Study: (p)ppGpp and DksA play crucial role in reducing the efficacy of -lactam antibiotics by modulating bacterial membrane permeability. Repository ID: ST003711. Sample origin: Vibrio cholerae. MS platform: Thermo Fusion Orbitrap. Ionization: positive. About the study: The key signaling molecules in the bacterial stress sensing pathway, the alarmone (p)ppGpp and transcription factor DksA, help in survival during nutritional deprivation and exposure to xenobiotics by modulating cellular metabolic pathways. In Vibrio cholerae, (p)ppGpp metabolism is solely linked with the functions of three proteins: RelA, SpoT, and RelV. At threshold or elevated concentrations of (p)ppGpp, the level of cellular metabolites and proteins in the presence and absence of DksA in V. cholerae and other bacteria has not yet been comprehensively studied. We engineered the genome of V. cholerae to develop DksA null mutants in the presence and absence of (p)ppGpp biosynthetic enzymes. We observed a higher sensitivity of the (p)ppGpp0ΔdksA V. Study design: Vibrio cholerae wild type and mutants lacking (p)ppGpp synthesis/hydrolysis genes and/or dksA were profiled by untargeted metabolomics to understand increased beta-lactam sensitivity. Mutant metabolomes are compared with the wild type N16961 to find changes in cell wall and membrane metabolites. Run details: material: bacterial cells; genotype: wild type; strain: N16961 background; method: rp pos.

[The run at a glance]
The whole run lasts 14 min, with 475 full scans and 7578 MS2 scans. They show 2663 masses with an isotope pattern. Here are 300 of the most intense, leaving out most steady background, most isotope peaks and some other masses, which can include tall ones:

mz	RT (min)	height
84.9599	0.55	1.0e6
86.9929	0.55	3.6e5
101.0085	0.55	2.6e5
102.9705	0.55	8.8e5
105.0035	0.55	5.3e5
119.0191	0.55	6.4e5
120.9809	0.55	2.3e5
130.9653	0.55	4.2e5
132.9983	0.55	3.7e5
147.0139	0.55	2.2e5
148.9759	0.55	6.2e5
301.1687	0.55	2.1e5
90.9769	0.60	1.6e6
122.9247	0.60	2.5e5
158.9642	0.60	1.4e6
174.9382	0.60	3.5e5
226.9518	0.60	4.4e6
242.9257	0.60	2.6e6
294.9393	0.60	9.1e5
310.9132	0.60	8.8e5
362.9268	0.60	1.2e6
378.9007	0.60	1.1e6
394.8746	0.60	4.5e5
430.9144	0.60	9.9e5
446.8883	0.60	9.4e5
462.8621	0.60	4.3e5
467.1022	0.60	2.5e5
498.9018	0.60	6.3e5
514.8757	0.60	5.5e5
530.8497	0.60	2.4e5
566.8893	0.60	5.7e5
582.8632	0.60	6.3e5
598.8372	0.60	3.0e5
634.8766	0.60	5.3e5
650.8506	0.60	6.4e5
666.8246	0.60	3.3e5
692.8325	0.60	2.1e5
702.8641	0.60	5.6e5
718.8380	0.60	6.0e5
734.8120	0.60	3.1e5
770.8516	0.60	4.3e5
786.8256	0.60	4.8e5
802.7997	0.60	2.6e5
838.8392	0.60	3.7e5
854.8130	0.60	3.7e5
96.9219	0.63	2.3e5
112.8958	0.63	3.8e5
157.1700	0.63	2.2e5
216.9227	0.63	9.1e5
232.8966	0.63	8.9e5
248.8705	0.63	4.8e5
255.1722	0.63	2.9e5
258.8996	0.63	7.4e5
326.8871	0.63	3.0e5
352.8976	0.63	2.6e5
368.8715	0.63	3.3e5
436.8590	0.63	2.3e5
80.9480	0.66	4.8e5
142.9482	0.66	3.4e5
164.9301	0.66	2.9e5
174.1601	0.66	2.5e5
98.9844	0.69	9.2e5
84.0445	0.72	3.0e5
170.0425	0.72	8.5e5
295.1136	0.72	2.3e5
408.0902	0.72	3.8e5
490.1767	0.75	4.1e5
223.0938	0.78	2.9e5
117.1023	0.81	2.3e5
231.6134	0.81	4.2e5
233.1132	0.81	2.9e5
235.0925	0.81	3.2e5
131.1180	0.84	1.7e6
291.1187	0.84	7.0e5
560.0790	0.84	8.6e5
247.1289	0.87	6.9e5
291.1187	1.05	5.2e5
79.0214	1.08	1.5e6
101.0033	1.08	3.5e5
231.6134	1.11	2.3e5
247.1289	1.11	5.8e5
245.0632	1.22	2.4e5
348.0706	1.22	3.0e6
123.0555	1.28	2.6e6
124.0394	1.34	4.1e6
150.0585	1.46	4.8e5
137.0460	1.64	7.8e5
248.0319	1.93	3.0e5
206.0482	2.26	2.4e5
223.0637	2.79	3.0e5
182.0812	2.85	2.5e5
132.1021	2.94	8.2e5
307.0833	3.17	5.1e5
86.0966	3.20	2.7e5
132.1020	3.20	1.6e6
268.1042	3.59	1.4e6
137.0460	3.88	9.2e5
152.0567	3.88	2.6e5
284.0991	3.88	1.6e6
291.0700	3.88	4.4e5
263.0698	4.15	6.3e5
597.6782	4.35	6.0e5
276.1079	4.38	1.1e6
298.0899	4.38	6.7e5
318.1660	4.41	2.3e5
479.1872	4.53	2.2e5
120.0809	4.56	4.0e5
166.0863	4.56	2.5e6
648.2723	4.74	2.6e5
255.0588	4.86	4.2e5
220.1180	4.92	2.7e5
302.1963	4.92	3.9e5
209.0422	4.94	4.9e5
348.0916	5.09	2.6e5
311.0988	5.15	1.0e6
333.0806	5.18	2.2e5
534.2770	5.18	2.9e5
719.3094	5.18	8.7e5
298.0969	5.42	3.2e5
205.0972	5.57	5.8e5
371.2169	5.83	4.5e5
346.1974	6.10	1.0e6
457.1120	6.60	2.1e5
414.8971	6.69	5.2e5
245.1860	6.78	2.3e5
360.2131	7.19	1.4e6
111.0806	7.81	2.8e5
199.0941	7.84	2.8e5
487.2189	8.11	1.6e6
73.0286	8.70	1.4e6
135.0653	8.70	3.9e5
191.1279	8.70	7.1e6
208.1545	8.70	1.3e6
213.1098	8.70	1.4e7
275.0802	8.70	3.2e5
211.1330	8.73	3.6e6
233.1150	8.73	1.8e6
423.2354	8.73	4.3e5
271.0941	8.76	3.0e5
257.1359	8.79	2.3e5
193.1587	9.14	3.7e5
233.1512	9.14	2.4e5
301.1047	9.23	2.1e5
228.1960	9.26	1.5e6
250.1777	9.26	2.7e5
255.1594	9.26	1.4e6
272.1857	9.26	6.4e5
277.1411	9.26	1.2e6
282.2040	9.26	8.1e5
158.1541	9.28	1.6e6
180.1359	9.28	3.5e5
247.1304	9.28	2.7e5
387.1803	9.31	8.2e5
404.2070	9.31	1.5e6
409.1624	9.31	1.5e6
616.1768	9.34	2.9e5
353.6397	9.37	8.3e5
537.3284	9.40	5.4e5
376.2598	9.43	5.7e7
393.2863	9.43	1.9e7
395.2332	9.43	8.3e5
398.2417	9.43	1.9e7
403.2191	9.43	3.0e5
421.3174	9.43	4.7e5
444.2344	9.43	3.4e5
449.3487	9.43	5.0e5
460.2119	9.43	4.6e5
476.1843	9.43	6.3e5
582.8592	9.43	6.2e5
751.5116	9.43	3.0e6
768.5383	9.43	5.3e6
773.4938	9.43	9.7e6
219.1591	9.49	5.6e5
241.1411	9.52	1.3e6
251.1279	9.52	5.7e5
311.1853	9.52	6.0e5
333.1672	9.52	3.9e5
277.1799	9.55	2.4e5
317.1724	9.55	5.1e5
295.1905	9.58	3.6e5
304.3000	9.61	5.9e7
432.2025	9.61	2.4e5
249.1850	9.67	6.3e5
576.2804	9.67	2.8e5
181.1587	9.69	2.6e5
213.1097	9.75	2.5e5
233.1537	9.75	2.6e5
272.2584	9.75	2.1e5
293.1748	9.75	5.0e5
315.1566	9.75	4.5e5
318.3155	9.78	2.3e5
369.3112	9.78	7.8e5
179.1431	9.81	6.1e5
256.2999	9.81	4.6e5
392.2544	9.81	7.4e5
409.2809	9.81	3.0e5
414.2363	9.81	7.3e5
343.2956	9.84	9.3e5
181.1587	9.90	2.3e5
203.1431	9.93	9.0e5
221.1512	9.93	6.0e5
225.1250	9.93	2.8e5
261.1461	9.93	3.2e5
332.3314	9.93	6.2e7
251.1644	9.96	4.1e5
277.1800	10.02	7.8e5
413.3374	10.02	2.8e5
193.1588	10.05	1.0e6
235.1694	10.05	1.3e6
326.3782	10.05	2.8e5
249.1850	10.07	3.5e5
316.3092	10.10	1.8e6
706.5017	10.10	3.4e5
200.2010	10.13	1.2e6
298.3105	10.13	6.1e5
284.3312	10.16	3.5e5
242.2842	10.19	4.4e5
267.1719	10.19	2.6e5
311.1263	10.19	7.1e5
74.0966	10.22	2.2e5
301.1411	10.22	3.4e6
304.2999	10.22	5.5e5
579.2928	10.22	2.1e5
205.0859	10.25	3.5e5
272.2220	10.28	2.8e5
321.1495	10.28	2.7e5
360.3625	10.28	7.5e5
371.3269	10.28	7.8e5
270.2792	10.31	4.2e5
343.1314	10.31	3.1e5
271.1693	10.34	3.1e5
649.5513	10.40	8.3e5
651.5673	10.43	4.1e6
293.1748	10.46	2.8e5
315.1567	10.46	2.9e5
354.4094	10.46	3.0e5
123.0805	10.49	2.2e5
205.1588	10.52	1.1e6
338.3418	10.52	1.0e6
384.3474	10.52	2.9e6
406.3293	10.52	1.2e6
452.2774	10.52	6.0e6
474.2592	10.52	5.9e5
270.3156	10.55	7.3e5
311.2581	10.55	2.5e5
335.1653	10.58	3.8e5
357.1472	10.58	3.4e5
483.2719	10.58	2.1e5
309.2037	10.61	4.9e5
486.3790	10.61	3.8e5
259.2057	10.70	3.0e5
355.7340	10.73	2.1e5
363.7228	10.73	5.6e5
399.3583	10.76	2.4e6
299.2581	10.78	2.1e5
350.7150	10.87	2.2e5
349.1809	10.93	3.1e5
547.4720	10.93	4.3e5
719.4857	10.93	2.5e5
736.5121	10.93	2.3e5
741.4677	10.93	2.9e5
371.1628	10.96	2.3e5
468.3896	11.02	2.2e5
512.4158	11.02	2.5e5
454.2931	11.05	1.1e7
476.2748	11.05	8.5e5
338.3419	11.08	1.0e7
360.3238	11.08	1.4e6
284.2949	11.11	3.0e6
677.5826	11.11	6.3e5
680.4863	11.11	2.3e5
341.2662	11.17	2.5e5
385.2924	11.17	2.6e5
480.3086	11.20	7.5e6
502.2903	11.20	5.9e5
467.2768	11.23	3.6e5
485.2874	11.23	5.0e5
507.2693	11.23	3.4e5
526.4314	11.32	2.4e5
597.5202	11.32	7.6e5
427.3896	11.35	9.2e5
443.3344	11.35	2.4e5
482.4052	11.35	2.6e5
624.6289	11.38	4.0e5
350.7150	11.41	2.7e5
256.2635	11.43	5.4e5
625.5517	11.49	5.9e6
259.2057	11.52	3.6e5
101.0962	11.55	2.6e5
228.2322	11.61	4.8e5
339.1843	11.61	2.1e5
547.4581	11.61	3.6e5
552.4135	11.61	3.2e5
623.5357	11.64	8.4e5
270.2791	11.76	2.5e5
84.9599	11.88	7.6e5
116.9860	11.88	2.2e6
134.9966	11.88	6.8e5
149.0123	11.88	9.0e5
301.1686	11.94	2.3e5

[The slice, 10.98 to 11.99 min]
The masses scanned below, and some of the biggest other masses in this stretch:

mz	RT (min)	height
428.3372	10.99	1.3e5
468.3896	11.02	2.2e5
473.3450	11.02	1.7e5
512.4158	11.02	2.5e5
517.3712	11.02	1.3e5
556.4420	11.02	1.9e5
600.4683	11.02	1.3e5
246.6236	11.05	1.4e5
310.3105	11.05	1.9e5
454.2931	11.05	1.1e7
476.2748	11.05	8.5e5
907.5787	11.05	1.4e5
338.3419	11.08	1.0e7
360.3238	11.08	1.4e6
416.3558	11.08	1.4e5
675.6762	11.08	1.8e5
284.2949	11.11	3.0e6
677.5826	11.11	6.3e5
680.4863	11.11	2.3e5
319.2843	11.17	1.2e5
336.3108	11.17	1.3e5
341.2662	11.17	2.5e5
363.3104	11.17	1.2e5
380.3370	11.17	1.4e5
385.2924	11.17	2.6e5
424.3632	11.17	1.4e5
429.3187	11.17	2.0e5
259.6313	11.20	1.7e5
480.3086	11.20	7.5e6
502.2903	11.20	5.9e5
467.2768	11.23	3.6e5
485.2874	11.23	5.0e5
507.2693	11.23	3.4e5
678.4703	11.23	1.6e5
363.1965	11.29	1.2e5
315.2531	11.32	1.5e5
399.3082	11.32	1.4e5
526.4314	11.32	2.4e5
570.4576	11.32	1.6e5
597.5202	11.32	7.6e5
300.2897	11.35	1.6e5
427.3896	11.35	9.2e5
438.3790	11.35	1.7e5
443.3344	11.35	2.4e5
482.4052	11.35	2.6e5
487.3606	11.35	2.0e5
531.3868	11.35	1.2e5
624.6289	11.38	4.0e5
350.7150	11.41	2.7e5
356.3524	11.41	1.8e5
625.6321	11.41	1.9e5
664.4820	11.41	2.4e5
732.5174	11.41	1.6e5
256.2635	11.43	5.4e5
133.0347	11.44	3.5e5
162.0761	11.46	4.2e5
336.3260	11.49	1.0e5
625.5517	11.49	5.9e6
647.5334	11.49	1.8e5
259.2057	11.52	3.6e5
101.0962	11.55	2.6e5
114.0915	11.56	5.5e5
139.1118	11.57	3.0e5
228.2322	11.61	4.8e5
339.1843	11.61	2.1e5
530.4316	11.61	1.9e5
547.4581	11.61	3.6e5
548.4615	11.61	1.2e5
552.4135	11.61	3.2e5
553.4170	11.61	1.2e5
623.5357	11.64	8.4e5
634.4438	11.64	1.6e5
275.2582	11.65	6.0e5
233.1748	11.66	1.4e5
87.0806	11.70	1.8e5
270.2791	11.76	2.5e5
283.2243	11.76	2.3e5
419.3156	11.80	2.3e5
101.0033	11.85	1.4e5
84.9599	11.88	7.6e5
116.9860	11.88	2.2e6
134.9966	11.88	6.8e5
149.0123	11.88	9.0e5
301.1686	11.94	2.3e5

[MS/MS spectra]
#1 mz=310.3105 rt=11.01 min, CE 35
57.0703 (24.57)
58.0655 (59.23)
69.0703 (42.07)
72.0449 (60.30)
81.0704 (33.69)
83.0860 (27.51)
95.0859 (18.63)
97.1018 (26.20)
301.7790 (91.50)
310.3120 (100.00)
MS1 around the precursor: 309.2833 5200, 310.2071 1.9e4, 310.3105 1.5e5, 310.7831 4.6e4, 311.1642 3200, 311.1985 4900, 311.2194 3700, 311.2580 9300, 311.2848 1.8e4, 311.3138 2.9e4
The ion is C20H40NO+.
Fragment ions: m/z 310.3120 C20H40NO+ (precursor) | m/z 97.1018 C7H13+ | m/z 95.0859 C7H11+ | m/z 83.0860 C6H11+ | m/z 81.0704 C6H9+ | m/z 72.0449 C3H6NO+ | m/z 69.0703 C5H9+ | m/z 58.0655 C3H8N+ | m/z 57.0703 C4H9+

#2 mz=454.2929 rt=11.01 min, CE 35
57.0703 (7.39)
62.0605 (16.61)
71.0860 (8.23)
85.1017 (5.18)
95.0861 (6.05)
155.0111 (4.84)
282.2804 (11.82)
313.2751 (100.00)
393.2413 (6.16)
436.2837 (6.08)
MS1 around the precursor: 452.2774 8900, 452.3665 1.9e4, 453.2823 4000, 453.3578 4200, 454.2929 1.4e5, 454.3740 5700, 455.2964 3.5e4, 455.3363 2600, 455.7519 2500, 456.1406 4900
Fragments are those of a lysophosphatidylethanolamine. Mass fits LPE 16:0, C21H44NO7P, as [M+H]+.
Fragment ions: m/z 436.2837 C21H43NO6P+ (loss of H2O) | m/z 393.2413 C19H38O6P+ (loss of C2H7NO) | m/z 313.2751 C19H37O3+ (loss of C2H8NO4P) | m/z 282.2804 C18H36NO+ (loss of C3H9O6P) | m/z 155.0111 C3H8O5P+ | m/z 95.0861 C7H11+ | m/z 85.1017 C6H13+ | m/z 71.0860 C5H11+ | m/z 62.0605 C2H8NO+ | m/z 57.0703 C4H9+

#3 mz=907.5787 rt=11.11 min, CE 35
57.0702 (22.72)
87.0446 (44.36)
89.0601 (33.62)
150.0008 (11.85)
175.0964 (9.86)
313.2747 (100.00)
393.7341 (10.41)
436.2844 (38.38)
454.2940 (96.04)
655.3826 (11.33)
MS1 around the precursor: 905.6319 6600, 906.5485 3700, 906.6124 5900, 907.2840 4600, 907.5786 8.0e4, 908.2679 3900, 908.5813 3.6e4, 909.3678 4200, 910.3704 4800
Appears at about the same time as scan 2, and together they fit one molecule, C21H44NO7P, as [M+H]+ there and [2M+H]+ here. So this ion is probably C42H89N2O14P2+.
Fragment ions: m/z 454.2940 C21H45NO7P+ | m/z 436.2844 C21H43NO6P+ | m/z 313.2747 C19H37O3+ | m/z 175.0964 C8H15O4+ | m/z 89.0601 C4H9O2+ | m/z 87.0446 C4H7O2+ | m/z 57.0702 C4H9+

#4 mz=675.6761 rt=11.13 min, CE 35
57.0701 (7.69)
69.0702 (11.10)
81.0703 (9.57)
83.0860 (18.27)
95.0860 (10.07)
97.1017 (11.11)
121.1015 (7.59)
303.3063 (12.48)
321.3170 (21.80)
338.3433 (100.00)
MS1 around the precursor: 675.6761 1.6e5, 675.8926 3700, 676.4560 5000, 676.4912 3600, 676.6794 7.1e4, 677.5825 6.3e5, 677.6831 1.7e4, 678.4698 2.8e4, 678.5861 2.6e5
The ion is C44H87N2O2+.
Fragment ions: m/z 338.3433 C22H44NO+ | m/z 321.3170 C22H41O+ | m/z 303.3063 C22H39+ | m/z 121.1015 C9H13+ | m/z 97.1017 C7H13+ | m/z 95.0860 C7H11+ | m/z 83.0860 C6H11+ | m/z 81.0703 C6H9+ | m/z 69.0702 C5H9+ | m/z 57.0701 C4H9+

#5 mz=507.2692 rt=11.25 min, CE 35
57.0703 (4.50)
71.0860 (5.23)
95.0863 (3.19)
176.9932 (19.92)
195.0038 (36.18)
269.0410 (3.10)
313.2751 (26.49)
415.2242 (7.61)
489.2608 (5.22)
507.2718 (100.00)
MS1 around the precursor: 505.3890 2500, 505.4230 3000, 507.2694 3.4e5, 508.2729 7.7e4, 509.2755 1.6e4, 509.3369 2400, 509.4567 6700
[M+Na]+ of LPG 16:0, C22H45O9P.
Fragment ions: m/z 507.2718 C22H45NaO9P+ (precursor) | m/z 489.2608 C22H43NaO8P+ (loss of H2O) | m/z 415.2242 C19H37NaO6P+ (loss of C3H8O3) | m/z 313.2751 C19H37O3+ (loss of C3H8NaO6P) | m/z 269.0410 C6H15NaO8P+ | m/z 195.0038 C3H9NaO6P+ | m/z 176.9932 C3H7NaO5P+ | m/z 95.0863 C7H11+ | m/z 71.0860 C5H11+ | m/z 57.0703 C4H9+

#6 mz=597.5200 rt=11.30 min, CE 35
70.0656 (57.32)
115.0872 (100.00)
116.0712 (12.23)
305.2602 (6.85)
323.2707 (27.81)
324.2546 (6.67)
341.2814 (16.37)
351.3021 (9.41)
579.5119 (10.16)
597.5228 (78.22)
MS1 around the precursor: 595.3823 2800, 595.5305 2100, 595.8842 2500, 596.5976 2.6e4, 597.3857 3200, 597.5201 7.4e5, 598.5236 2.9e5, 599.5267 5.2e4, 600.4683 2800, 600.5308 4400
C35H69N2O5+; most likely C35H68N2O5 as [M+H]+. No structure assigned.
Candidates for C35H68N2O5 [M+H]+, with the chance of each: 0.17 CCCCCCCCCCCCCCCC(=O)OC(CCCCCCCCCCC)CC(=O)NC(CCCN)C(=O)O (in silico) | 0.13 CCCCCCCCCCCCCCCC(=O)OC(CCCCCC)CCCCCCC(=O)NC(CCCN)C(=O)O | 0.70 something else
Fragment ions: m/z 597.5228 C35H69N2O5+ (precursor) | m/z 579.5119 C35H67N2O4+ (loss of H2O) | m/z 351.3021 C21H39N2O2+ | m/z 341.2814 C19H37N2O3+ | m/z 324.2546 C19H34NO3+ | m/z 323.2707 C19H35N2O2+ | m/z 305.2602 C19H33N2O+ | m/z 116.0712 C5H10NO2+ | m/z 115.0872 C5H11N2O+ | m/z 70.0656 C4H8N+

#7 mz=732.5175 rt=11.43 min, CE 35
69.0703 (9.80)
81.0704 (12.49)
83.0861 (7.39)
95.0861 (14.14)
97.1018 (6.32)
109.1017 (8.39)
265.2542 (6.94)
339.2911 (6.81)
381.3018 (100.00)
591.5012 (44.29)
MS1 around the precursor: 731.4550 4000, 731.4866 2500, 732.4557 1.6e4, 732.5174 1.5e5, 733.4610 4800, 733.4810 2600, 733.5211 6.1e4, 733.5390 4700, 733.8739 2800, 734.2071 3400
The ion is C39H75NO9P+. Class: Glycerophospholipids.
Fragment ions: m/z 591.5012 C37H67O5+ (loss of C2H8NO4P) | m/z 381.3018 C23H41O4+ | m/z 339.2911 C21H39O3+ | m/z 265.2542 C18H33O+ | m/z 109.1017 C8H13+ | m/z 97.1018 C7H13+ | m/z 95.0861 C7H11+ | m/z 83.0861 C6H11+ | m/z 81.0704 C6H9+ | m/z 69.0703 C5H9+

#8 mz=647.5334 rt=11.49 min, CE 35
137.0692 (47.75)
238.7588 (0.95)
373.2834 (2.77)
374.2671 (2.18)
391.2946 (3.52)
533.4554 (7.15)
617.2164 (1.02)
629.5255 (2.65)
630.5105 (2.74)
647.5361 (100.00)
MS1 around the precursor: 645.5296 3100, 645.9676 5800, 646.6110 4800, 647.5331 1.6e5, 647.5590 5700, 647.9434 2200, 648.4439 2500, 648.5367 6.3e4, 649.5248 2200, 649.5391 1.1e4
C37H72N2NaO5+; most likely C37H72N2O5 as [M+Na]+. No structure assigned.
Fragment ions: m/z 647.5361 C37H72N2NaO5+ (precursor) | m/z 630.5105 C37H69NNaO5+ (loss of NH3) | m/z 629.5255 C37H70N2NaO4+ (loss of H2O) | m/z 533.4554 C32H62NaO4+ (loss of C5H10N2O) | m/z 391.2946 C21H40N2NaO3+ | m/z 374.2671 C21H37NNaO3+ | m/z 373.2834 C21H38N2NaO2+ | m/z 137.0692 C5H10N2NaO+

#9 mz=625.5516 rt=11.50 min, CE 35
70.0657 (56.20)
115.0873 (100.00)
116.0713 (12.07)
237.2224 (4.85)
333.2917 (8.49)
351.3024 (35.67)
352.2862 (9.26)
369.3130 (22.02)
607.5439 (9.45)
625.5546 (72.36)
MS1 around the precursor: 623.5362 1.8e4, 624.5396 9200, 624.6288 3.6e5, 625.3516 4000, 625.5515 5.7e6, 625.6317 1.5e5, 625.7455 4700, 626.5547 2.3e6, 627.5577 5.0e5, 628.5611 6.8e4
Elutes with scan 8, and the two masses fit one molecule, C37H72N2O5, as [M+Na]+ there and [M+H]+ here. Tentatively CCCCCCCCCCCCCCCC(=O)OC(CCCCCCCCCCCCC)CC(=O)NC(CCCN)C(=O)O or a related isomer (C37H72N2O5, [M+H]+).
Candidates for C37H72N2O5 [M+H]+, with the chance of each: 0.42 CCCCCCCCCCCCCCCC(=O)OC(CCCCCCCCCCCCC)CC(=O)NC(CCCN)C(=O)O | 0.04 CCCCCCCCCCCCCCCC(=O)OC(CCCCCCCC)CCCCCCC(=O)NC(CCCN)C(=O)O | 0.54 something else
Fragment ions: m/z 625.5546 C37H73N2O5+ (precursor) | m/z 607.5439 C37H71N2O4+ (loss of H2O) | m/z 369.3130 C21H41N2O3+ | m/z 352.2862 C21H38NO3+ | m/z 351.3024 C21H39N2O2+ | m/z 333.2917 C21H37N2O+ | m/z 237.2224 C16H29O+ | m/z 116.0713 C5H10NO2+ | m/z 115.0873 C5H11N2O+ | m/z 70.0657 C4H8N+

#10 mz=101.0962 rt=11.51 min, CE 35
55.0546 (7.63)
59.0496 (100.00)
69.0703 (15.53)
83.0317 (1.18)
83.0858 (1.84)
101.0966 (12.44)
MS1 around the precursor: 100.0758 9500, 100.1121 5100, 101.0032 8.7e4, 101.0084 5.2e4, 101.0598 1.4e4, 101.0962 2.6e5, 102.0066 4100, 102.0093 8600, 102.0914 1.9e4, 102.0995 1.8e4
C6H13O+; most likely C6H12O as [M+H]+. No structure assigned. Class: Organooxygen compounds.
Fragment ions: m/z 101.0966 C6H13O+ (precursor) | m/z 69.0703 C5H9+ (loss of CH4O) | m/z 59.0496 C3H7O+ (loss of C3H6) | m/z 55.0546 C4H7+ (loss of C2H6O)

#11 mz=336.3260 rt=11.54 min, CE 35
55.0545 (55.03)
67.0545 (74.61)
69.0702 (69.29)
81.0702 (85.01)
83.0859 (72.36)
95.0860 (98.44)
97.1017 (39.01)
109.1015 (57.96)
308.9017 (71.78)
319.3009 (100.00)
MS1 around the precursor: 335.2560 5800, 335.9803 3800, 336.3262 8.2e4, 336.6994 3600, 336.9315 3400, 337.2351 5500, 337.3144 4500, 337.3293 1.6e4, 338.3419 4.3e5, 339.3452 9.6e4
The ion is C22H42NO+.
Fragment ions: m/z 319.3009 C22H39O+ (loss of NH3) | m/z 109.1015 C8H13+ | m/z 97.1017 C7H13+ | m/z 95.0860 C7H11+ | m/z 83.0859 C6H11+ | m/z 81.0702 C6H9+ | m/z 69.0702 C5H9+ | m/z 67.0545 C5H7+ | m/z 55.0545 C4H7+

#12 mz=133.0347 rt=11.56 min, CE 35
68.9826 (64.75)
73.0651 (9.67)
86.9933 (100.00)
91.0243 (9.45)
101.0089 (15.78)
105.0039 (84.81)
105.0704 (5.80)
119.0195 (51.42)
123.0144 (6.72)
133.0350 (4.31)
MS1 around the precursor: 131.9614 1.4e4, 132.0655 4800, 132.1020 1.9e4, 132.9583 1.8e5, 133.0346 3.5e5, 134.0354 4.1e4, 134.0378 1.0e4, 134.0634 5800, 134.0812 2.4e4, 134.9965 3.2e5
Likely magnesium adduct ion: MgC3H9O4+.

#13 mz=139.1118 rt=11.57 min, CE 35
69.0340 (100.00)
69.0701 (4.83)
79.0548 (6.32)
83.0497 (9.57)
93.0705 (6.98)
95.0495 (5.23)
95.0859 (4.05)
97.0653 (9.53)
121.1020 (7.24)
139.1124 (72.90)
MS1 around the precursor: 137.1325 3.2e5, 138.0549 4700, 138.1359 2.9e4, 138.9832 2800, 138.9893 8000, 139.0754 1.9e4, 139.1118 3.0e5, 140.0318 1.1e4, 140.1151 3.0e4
Isophorone, C9H14O, [M+H]+, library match (level 2). SMILES CC1=CC(=O)CC(C)(C)C1.
Fragment ions: m/z 139.1124 C9H15O+ (precursor) | m/z 121.1020 C9H13+ (loss of H2O) | m/z 97.0653 C6H9O+ (loss of C3H6) | m/z 95.0859 C7H11+ (loss of C2H4O) | m/z 95.0495 C6H7O+ (loss of C3H8) | m/z 93.0705 C7H9+ (loss of C2H6O) | m/z 83.0497 C5H7O+ (loss of C4H8) | m/z 79.0548 C6H7+ (loss of C3H8O) | m/z 69.0340 C4H5O+ (loss of C5H10)

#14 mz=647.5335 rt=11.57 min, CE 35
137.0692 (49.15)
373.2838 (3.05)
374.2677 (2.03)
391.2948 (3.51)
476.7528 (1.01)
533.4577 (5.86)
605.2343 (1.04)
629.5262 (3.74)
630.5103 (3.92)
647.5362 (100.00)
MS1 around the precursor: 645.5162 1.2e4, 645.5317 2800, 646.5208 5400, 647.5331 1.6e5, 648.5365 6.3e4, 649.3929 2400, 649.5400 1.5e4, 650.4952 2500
Elutes with scan 9, and together they fit one molecule, C37H72N2O5, as [M+H]+ there and [M+Na]+ here. The ion is then C37H72N2NaO5+.
Fragment ions: m/z 647.5362 C37H72N2NaO5+ (precursor) | m/z 630.5103 C37H69NNaO5+ (loss of NH3) | m/z 629.5262 C37H70N2NaO4+ (loss of H2O) | m/z 391.2948 C21H40N2NaO3+ | m/z 374.2677 C21H37NNaO3+ | m/z 373.2838 C21H38N2NaO2+ | m/z 137.0692 C5H10N2NaO+

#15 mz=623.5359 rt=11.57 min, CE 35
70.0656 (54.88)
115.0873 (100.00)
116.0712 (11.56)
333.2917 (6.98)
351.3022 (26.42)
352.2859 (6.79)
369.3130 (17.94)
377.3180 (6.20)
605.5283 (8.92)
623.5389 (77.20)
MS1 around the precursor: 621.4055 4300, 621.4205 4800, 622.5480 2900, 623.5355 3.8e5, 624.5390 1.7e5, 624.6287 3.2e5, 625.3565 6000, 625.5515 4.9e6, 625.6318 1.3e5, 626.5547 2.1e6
C37H71N2O5+; most likely C37H70N2O5 as [M+H]+. No structure assigned.
Candidates for C37H70N2O5 [M+H]+, with the chance of each: 0.12 CCCCCCC=CCCCCCCCC(=O)OC(CCCCCCCCCCCCC)CC(=O)NC(CCCN)C(=O)O (in silico) | 0.10 CCCCCCC=CCCCCCCCC(=O)OC(CCCCCCCC)CCCCCCC(=O)NC(CCCN)C(=O)O | 0.03 CCCCCCC=CCCCCCCCC(=O)OC(CCCCCCC)CCCCCCCC(=O)NC(CCCN)C(=O)O (in silico) | 0.75 something else
Fragment ions: m/z 623.5389 C37H71N2O5+ (precursor) | m/z 605.5283 C37H69N2O4+ (loss of H2O) | m/z 377.3180 C23H41N2O2+ | m/z 369.3130 C21H41N2O3+ | m/z 352.2859 C21H38NO3+ | m/z 351.3022 C21H39N2O2+ | m/z 333.2917 C21H37N2O+ | m/z 116.0712 C5H10NO2+ | m/z 115.0873 C5H11N2O+ | m/z 70.0656 C4H8N+

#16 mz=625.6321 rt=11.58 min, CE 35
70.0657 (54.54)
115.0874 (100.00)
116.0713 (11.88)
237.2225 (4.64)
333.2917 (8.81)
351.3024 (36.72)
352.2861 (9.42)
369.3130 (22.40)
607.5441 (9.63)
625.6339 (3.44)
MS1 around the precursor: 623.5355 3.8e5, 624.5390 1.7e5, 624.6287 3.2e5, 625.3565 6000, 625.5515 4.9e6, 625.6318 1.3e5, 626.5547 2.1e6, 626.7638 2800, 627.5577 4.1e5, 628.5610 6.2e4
The ion is C40H82NO3+. What was isolated is the M+1 isotope of that ion. The spectrum may be mixed.

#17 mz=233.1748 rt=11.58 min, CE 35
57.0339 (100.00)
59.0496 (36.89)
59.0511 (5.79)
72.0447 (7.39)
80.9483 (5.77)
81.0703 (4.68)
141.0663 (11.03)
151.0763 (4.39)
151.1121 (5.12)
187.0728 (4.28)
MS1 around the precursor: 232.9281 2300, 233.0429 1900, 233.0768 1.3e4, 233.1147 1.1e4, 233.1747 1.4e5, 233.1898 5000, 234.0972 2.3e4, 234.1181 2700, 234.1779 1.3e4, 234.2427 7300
The ion is C12H25O4+.
Fragment ions: m/z 151.1121 C10H15O+ | m/z 81.0703 C6H9+ | m/z 59.0496 C3H7O+ (loss of C9H18O3) | m/z 57.0339 C3H5O+ (loss of C9H20O3)

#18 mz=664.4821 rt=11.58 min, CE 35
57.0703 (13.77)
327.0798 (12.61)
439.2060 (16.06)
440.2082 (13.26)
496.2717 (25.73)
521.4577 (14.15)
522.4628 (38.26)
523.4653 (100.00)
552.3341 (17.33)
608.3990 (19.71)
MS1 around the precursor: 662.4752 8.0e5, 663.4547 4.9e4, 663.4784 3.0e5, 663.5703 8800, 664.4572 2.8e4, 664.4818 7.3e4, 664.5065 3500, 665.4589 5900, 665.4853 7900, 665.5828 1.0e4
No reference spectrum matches. No confident formula. Losses from the precursor: C2H8NO4P to 523.4653. Fragments with one fitting formula: 57.0703 C4H9+.

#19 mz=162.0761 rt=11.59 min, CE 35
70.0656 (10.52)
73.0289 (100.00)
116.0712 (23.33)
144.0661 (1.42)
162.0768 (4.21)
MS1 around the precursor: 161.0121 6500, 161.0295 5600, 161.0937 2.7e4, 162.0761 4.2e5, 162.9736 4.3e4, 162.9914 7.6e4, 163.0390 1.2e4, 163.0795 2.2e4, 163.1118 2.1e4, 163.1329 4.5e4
The ion is C6H12NO4+.
Fragment ions: m/z 162.0768 C6H12NO4+ (precursor) | m/z 116.0712 C5H10NO2+ (loss of CH2O2) | m/z 73.0289 C3H5O2+ (loss of C3H7NO2) | m/z 70.0656 C4H8N+ (loss of C2H4O4)

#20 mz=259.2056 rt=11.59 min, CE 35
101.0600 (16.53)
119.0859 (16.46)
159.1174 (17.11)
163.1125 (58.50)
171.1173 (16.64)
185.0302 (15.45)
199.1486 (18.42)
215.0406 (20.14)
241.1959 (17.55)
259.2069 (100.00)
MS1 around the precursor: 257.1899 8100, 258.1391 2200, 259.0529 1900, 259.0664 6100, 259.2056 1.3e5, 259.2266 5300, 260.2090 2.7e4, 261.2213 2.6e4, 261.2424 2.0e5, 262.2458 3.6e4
The ion is C18H27O+.
Fragment ions: m/z 259.2069 C18H27O+ (precursor) | m/z 241.1959 C18H25+ (loss of H2O) | m/z 199.1486 C15H19+ (loss of C3H8O) | m/z 171.1173 C13H15+ (loss of C5H12O) | m/z 163.1125 C11H15O+ (loss of C7H12) | m/z 159.1174 C12H15+ (loss of C6H12O) | m/z 119.0859 C9H11+ (loss of C9H16O)

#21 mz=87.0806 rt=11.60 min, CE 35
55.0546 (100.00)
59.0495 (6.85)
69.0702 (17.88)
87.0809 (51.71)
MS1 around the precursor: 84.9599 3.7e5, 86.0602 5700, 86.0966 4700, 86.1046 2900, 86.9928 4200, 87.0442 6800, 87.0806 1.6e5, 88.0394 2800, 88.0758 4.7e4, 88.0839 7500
C5H11O+; most likely C5H10O as [M+H]+. No structure assigned. Class: Organooxygen compounds.
Candidates for C5H10O [M+H]+, with the chance of each: 0.06 Pentanal, CCCCC=O | 0.05 2-Pentanone, CCCC(C)=O | 0.05 Isovaleraldehyde, CC(C)CC=O | 0.84 something else
Fragment ions: m/z 87.0809 C5H11O+ (precursor) | m/z 69.0702 C5H9+ (loss of H2O) | m/z 59.0495 C3H7O+ (loss of C2H4) | m/z 55.0546 C4H7+ (loss of CH4O)

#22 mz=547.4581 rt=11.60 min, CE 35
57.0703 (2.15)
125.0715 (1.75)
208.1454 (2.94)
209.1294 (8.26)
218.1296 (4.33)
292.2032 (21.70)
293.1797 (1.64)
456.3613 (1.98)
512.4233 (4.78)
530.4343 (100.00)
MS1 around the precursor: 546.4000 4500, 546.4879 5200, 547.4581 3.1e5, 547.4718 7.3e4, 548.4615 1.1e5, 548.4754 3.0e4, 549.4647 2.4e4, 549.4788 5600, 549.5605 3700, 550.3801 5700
Ion formula probably C32H59N4O3+.
Fragment ions: m/z 530.4343 C32H56N3O3+ (loss of NH3) | m/z 512.4233 C32H54N3O2+ (loss of H2O + NH3) | m/z 292.2032 C16H26N3O2+ | m/z 218.1296 C12H16N3O+ | m/z 209.1294 C11H17N2O2+

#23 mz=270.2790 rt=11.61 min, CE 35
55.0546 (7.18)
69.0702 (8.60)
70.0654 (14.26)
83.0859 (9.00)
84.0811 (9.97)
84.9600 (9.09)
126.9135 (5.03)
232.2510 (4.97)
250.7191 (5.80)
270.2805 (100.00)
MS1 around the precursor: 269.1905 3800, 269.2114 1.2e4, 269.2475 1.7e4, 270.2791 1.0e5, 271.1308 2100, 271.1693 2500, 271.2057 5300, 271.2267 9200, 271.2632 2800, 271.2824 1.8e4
The ion is C17H36NO+.
Fragment ions: m/z 270.2805 C17H36NO+ (precursor) | m/z 84.0811 C5H10N+ (loss of C12H26O) | m/z 83.0859 C6H11+ (loss of C11H25NO) | m/z 70.0654 C4H8N+ | m/z 69.0702 C5H9+ | m/z 55.0546 C4H7+

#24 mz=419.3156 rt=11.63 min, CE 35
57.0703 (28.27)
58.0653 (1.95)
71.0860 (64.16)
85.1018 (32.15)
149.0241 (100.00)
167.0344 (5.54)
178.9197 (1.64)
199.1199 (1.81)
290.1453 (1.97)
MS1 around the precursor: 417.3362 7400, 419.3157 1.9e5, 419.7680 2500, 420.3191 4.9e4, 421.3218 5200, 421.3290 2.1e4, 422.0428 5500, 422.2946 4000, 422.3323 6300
Ion C26H43O4+; neutral C26H42O4, RDBE 6; structure open.
Fragment ions: m/z 167.0344 C8H7O4+ | m/z 149.0241 C8H5O3+ | m/z 85.1018 C6H13+ | m/z 71.0860 C5H11+ | m/z 57.0703 C4H9+

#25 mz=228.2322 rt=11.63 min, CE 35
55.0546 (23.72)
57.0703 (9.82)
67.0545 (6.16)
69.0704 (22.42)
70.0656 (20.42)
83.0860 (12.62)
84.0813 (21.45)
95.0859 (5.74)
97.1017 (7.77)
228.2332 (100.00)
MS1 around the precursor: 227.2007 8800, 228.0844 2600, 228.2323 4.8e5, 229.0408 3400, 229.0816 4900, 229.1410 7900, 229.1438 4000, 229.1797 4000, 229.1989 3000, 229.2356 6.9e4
C14H30NO+; most likely C14H29NO as [M+H]+. No structure assigned.
Fragment ions: m/z 228.2332 C14H30NO+ (precursor) | m/z 97.1017 C7H13+ (loss of C7H17NO) | m/z 95.0859 C7H11+ | m/z 84.0813 C5H10N+ (loss of C9H20O) | m/z 83.0860 C6H11+ (loss of C8H19NO) | m/z 70.0656 C4H8N+ (loss of C10H22O) | m/z 69.0704 C5H9+ (loss of C9H21NO) | m/z 67.0545 C5H7+ | m/z 57.0703 C4H9+ (loss of C10H21NO) | m/z 55.0546 C4H7+ (loss of C10H23NO)

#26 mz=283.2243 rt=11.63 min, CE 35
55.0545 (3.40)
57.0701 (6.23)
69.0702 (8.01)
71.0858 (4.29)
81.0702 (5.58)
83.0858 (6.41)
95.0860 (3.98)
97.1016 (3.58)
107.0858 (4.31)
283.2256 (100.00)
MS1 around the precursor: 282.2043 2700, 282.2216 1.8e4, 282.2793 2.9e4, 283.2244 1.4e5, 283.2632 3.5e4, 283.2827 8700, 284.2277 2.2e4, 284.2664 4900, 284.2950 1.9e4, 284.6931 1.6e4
C15H32NaO3+; most likely C15H32O3 as [M+Na]+. No structure assigned. Another ion of the same compound would help confirm this.
Fragment ions: m/z 283.2256 C15H32NaO3+ (precursor) | m/z 107.0858 C8H11+ | m/z 97.1016 C7H13+ | m/z 95.0860 C7H11+ | m/z 83.0858 C6H11+ | m/z 81.0702 C6H9+ | m/z 71.0858 C5H11+ | m/z 69.0702 C5H9+ | m/z 57.0701 C4H9+ | m/z 55.0545 C4H7+

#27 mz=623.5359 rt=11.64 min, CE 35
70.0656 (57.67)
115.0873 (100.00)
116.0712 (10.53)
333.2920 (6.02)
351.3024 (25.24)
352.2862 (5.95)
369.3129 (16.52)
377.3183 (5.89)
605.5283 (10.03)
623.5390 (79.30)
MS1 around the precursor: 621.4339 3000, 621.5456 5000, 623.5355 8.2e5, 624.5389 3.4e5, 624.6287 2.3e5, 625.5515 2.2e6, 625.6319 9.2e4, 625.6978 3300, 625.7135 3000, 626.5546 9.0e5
C37H71N2O5+; most likely C37H70N2O5 as [M+H]+. No structure assigned.
Candidates for C37H70N2O5 [M+H]+, with the chance of each: 0.12 CCCCCCC=CCCCCCCCC(=O)OC(CCCCCCCCCCCCC)CC(=O)NC(CCCN)C(=O)O (in silico) | 0.10 CCCCCCC=CCCCCCCCC(=O)OC(CCCCCCCC)CCCCCCC(=O)NC(CCCN)C(=O)O | 0.03 CCCCCCC=CCCCCCCCC(=O)OC(CCCCCCC)CCCCCCCC(=O)NC(CCCN)C(=O)O (in silico) | 0.75 something else
Fragment ions: m/z 623.5390 C37H71N2O5+ (precursor) | m/z 605.5283 C37H69N2O4+ (loss of H2O) | m/z 377.3183 C23H41N2O2+ | m/z 369.3129 C21H41N2O3+ | m/z 352.2862 C21H38NO3+ | m/z 351.3024 C21H39N2O2+ | m/z 333.2920 C21H37N2O+ | m/z 116.0712 C5H10NO2+ | m/z 115.0873 C5H11N2O+ | m/z 70.0656 C4H8N+

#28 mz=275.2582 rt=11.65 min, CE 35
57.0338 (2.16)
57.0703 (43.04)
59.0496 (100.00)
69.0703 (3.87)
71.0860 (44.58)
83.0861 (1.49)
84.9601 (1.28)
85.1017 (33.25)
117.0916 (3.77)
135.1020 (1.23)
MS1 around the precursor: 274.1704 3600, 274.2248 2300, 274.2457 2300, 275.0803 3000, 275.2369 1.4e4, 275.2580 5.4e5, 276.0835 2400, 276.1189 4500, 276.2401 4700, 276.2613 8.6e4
C16H35O3+; most likely C16H34O3 as [M+H]+. No structure assigned.
Candidates for C16H34O3 [M+H]+, with the chance of each: 0.11 1-(1-decoxypropan-2-yloxy)propan-2-ol, CCCCCCCCCCOCC(C)OCC(C)O | 0.08 CC(C)CCCC(C)CCOCC(C)OCC(C)O (in silico) | 0.81 something else
Fragment ions: m/z 85.1017 C6H13+ (loss of C10H22O3) | m/z 71.0860 C5H11+ | m/z 59.0496 C3H7O+ | m/z 57.0703 C4H9+

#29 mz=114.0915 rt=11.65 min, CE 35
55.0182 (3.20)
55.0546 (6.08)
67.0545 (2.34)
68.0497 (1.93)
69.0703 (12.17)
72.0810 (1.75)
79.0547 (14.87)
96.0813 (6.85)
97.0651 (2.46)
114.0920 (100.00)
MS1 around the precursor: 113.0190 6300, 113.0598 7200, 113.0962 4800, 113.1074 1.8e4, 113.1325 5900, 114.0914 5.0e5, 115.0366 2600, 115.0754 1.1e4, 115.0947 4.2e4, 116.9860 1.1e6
The ion is C6H12NO+.
Fragment ions: m/z 114.0920 C6H12NO+ (precursor) | m/z 97.0651 C6H9O+ (loss of NH3) | m/z 96.0813 C6H10N+ (loss of H2O) | m/z 79.0547 C6H7+ (loss of H2O + NH3) | m/z 72.0810 C4H10N+ (loss of C2H2O) | m/z 69.0703 C5H9+ (loss of CH3NO) | m/z 68.0497 C4H6N+ (loss of C2H6O) | m/z 67.0545 C5H7+ (loss of CH5NO) | m/z 55.0546 C4H7+ (loss of C2H5NO) | m/z 55.0182 C3H3O+ (loss of C3H9N)

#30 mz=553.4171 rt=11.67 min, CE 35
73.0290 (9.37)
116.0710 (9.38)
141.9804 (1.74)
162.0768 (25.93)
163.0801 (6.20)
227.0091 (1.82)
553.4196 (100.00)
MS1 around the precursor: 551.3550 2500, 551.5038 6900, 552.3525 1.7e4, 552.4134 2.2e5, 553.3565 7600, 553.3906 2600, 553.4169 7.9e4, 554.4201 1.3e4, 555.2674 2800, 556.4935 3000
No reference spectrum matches. No confident formula. Fragments with one fitting formula: 162.0768 C6H12NO4+, 116.0710 C5H10NO2+, 73.0290 C3H5O2+.

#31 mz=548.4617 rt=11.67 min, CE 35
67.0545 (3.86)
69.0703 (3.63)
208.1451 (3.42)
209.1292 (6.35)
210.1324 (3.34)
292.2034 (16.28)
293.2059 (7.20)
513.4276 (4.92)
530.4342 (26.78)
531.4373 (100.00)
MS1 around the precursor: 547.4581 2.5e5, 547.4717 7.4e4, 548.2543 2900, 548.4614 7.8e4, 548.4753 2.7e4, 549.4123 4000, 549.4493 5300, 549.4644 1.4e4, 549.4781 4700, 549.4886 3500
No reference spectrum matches. Formula candidates: C33H62N3OS+, score 0.23. Losses from the precursor: NH3 to 531.4373.

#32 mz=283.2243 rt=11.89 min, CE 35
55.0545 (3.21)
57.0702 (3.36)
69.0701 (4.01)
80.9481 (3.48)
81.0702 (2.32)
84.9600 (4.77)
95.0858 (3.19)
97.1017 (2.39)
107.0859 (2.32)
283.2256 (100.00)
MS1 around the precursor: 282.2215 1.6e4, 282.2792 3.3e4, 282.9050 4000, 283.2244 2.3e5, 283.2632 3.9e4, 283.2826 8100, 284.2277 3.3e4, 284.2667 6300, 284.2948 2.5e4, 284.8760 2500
C15H32NaO3+; most likely C15H32O3 as [M+Na]+. No structure assigned. Another ion of the same compound would help confirm this.
Fragment ions: m/z 283.2256 C15H32NaO3+ (precursor) | m/z 107.0859 C8H11+ | m/z 97.1017 C7H13+ | m/z 95.0858 C7H11+ | m/z 81.0702 C6H9+ | m/z 69.0701 C5H9+ | m/z 57.0702 C4H9+ | m/z 55.0545 C4H7+

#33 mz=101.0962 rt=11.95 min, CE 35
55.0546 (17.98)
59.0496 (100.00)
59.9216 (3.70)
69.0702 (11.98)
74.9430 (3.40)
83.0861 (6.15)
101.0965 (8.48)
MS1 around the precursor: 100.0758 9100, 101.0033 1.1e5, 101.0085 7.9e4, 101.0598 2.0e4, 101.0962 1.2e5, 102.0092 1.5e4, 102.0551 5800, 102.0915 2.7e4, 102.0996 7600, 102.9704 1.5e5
C6H13O+; most likely C6H12O as [M+H]+. No structure assigned. The spectrum may be mixed.
Fragment ions: m/z 101.0965 C6H13O+ (precursor) | m/z 83.0861 C6H11+ (loss of H2O) | m/z 69.0702 C5H9+ (loss of CH4O) | m/z 59.0496 C3H7O+ (loss of C3H6) | m/z 55.0546 C4H7+ (loss of C2H6O)

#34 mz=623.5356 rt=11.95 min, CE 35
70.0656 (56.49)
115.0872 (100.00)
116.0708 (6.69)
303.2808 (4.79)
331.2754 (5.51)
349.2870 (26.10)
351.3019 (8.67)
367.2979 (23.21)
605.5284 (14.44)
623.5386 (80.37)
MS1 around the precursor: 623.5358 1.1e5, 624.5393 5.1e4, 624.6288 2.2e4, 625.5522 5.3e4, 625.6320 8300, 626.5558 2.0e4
C37H71N2O5+; most likely C37H70N2O5 as [M+H]+. No structure assigned.
Fragment ions: m/z 623.5386 C37H71N2O5+ (precursor) | m/z 605.5284 C37H69N2O4+ (loss of H2O) | m/z 367.2979 C21H39N2O3+ | m/z 351.3019 C21H39N2O2+ | m/z 349.2870 C21H37N2O2+ | m/z 331.2754 C21H35N2O+ | m/z 303.2808 C20H35N2+ | m/z 116.0708 C5H10NO2+ | m/z 115.0872 C5H11N2O+ | m/z 70.0656 C4H8N+

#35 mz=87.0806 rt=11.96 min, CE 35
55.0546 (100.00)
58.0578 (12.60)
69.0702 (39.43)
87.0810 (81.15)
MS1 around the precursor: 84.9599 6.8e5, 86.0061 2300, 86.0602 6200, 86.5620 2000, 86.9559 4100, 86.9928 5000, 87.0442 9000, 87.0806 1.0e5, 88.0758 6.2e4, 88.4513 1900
C5H11O+; most likely C5H10O as [M+H]+. No structure assigned.
Candidates for C5H10O [M+H]+, with the chance of each: 0.35 3-Pentanone, CCC(=O)CC | 0.13 Isovaleraldehyde, CC(C)CC=O | 0.09 2-methylbutanal, CCC(C)C=O | 0.43 something else
Fragment ions: m/z 87.0810 C5H11O+ (precursor) | m/z 69.0702 C5H9+ (loss of H2O) | m/z 55.0546 C4H7+ (loss of CH4O)

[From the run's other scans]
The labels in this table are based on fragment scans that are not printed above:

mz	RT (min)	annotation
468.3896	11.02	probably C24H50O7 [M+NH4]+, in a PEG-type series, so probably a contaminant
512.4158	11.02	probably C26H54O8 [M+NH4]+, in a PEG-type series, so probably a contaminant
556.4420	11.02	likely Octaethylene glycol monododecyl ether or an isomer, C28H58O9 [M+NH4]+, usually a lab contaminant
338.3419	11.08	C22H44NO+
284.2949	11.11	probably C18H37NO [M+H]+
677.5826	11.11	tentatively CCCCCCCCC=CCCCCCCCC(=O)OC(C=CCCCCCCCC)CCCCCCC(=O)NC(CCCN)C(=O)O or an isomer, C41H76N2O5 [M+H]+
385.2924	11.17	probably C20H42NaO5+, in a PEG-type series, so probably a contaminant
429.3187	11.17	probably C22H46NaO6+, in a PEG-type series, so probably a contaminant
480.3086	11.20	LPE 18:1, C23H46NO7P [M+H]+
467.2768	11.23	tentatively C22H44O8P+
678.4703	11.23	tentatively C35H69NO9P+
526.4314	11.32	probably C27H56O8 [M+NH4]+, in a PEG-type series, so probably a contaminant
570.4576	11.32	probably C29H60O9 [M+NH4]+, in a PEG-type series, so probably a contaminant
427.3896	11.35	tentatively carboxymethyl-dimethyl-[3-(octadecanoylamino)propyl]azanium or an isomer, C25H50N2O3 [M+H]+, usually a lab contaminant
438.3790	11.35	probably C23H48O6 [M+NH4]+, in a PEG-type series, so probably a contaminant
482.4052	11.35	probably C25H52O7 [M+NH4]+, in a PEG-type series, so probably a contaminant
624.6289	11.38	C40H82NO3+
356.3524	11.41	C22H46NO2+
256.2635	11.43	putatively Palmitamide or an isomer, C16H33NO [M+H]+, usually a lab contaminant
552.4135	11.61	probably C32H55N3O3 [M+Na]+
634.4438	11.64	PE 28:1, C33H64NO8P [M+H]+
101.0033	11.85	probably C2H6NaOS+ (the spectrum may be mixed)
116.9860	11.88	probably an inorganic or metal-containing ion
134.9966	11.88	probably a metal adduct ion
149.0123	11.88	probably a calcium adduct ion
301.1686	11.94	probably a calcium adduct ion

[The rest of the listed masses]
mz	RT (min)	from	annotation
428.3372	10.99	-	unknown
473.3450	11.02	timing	probably [M+Na]+ of the molecule that gives 468.3896 (C24H50O7), in a PEG-type series, so probably a contaminant
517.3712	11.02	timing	probably [M+Na]+ of the molecule that gives 512.4158 (C26H54O8), in a PEG-type series, so probably a contaminant
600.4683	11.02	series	likely a PEG-type polymer or detergent, in a series 44.026 Da apart in neutral mass
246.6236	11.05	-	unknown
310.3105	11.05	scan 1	C20H40NO+
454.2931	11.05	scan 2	LPE 16:0, C21H44NO7P [M+H]+
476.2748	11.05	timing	probably [M+Na]+ of the molecule that gives 454.2931 (LPE 16:0)
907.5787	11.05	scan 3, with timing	probably [2M+H]+ of the molecule that gives 454.2931 (LPE 16:0)
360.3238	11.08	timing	probably [M+Na]+ of the molecule that gives 338.3419 (C22H43NO)
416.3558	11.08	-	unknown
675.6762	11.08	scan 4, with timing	probably [2M+H]+ of the molecule that gives 338.3419 (C22H43NO)
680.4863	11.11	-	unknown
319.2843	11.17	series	likely a PEG-type polymer or detergent, in a series 44.026 Da apart in neutral mass
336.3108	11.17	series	likely a PEG-type polymer or detergent, in a series 44.026 Da apart in neutral mass
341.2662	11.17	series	likely a PEG-type polymer or detergent, in a series 44.026 Da apart in neutral mass
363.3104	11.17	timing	probably [M+H]+ of the molecule that gives 385.2924 (C20H42O5), in a PEG-type series, so probably a contaminant
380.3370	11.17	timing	probably [M+NH4]+ of the molecule that gives 385.2924 (C20H42O5), in a PEG-type series, so probably a contaminant
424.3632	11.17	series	likely a PEG-type polymer or detergent, in a series 44.026 Da apart in neutral mass
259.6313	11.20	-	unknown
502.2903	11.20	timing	probably [M+Na]+ of the molecule that gives 480.3086 (LPE 18:1)
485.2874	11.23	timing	probably [M+H]+ of the molecule that gives 507.2693 (LPG 16:0)
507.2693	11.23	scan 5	LPG 16:0, C22H45O9P [M+Na]+
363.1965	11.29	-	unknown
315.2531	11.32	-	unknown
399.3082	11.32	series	likely a PEG-type polymer or detergent, in a series 44.026 Da apart in neutral mass
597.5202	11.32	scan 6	probably C35H68N2O5 [M+H]+
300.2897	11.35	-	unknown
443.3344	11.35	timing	probably [M+Na]+ of the molecule that gives 438.3790 (C23H48O6), in a PEG-type series, so probably a contaminant
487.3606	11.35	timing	probably [M+Na]+ of the molecule that gives 482.4052 (C25H52O7), in a PEG-type series, so probably a contaminant
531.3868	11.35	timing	probably [M+Na]+ of the molecule that gives 526.4314 (C27H56O8), in a PEG-type series, so probably a contaminant
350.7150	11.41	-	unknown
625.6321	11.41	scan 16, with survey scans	probably an isotope peak of 624.6289
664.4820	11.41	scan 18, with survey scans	probably an isotope peak of 662.4757
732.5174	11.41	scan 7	C39H75NO9P+
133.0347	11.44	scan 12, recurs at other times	probably a magnesium adduct ion (perhaps background, or a peak's tail)
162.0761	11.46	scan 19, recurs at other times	C6H12NO4+ (perhaps background, or a peak's tail)
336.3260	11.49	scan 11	C22H42NO+
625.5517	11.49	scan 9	tentatively CCCCCCCCCCCCCCCC(=O)OC(CCCCCCCCCCCCC)CC(=O)NC(CCCN)C(=O)O or an isomer, C37H72N2O5 [M+H]+
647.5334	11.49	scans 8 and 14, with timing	probably [M+Na]+ of the molecule that gives 625.5517 (C37H72N2O5)
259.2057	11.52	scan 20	C18H27O+
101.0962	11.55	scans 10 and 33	probably C6H12O [M+H]+
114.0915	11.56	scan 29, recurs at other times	C6H12NO+ (perhaps background, or a peak's tail)
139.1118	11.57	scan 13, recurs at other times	putatively Isophorone, C9H14O [M+H]+ (perhaps background, or a peak's tail)
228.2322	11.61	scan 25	probably C14H29NO [M+H]+
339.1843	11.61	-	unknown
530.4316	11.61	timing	probably [M+H]+ of the molecule that gives 552.4135 (C32H55N3O3)
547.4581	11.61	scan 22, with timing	probably [M+NH4]+ of the molecule that gives 552.4135 (C32H55N3O3)
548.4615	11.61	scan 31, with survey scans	probably an isotope peak of 547.4581
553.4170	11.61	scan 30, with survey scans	probably an isotope peak of 552.4135
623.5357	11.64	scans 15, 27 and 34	probably C37H70N2O5 [M+H]+
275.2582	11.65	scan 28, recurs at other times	probably C16H34O3 [M+H]+ (perhaps background, or a peak's tail)
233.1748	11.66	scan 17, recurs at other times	C12H25O4+ (perhaps background, or a peak's tail)
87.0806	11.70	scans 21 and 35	probably C5H10O [M+H]+
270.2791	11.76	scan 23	C17H36NO+
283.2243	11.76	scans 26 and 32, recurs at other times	probably C15H32O3 [M+Na]+ (perhaps background, or a peak's tail)
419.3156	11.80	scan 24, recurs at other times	C26H43O4+ (perhaps background, or a peak's tail)
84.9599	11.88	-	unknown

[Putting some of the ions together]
- At 11.02 min, 2 masses probably come from one molecule, C26H54O8, in a PEG-type series, so probably a contaminant: 512.4158 [M+NH4]+ and 517.3712 [M+Na]+.
- At 11.02 min, 2 masses probably come from one molecule, C24H50O7, in a PEG-type series, so probably a contaminant: 468.3896 [M+NH4]+ and 473.3450 [M+Na]+.
- At 11.05 min, 3 masses probably come from one molecule, LPE 16:0 (C21H44NO7P): 454.2931 [M+H]+, 476.2748 [M+Na]+ and 907.5787 [2M+H]+.
- At 11.08 min, 3 masses probably come from one molecule, C22H43NO: 338.3419 [M+H]+, 360.3238 [M+Na]+ and 675.6762 [2M+H]+.
- At 11.17 min, 3 masses probably come from one molecule, C20H42O5, in a PEG-type series, so probably a contaminant: 385.2924 [M+Na]+, 363.3104 [M+H]+ and 380.3370 [M+NH4]+.
- At 11.20 min, 2 masses probably come from one molecule, LPE 18:1 (C23H46NO7P): 480.3086 [M+H]+ and 502.2903 [M+Na]+.
- At 11.23 min, 2 masses probably come from one molecule, LPG 16:0 (C22H45O9P): 507.2693 [M+Na]+ and 485.2874 [M+H]+.
- At 11.32 min, 2 masses probably come from one molecule, C27H56O8, in a PEG-type series, so probably a contaminant: 526.4314 [M+NH4]+ and 531.3868 [M+Na]+.
- At 11.35 min, 2 masses probably come from one molecule, C25H52O7, in a PEG-type series, so probably a contaminant: 482.4052 [M+NH4]+ and 487.3606 [M+Na]+.
- At 11.35 min, 2 masses probably come from one molecule, C23H48O6, in a PEG-type series, so probably a contaminant: 438.3790 [M+NH4]+ and 443.3344 [M+Na]+.
- At 11.49 min, 2 masses probably come from one molecule, tentatively CCCCCCCCCCCCCCCC(=O)OC(CCCCCCCCCCCCC)CC(=O)NC(CCCN)C(=O)O or an isomer (C37H72N2O5): 625.5517 [M+H]+ and 647.5334 [M+Na]+.
- At 11.61 min, 3 masses probably come from one molecule, C32H55N3O3: 552.4135 [M+Na]+, 530.4316 [M+H]+ and 547.4581 [M+NH4]+.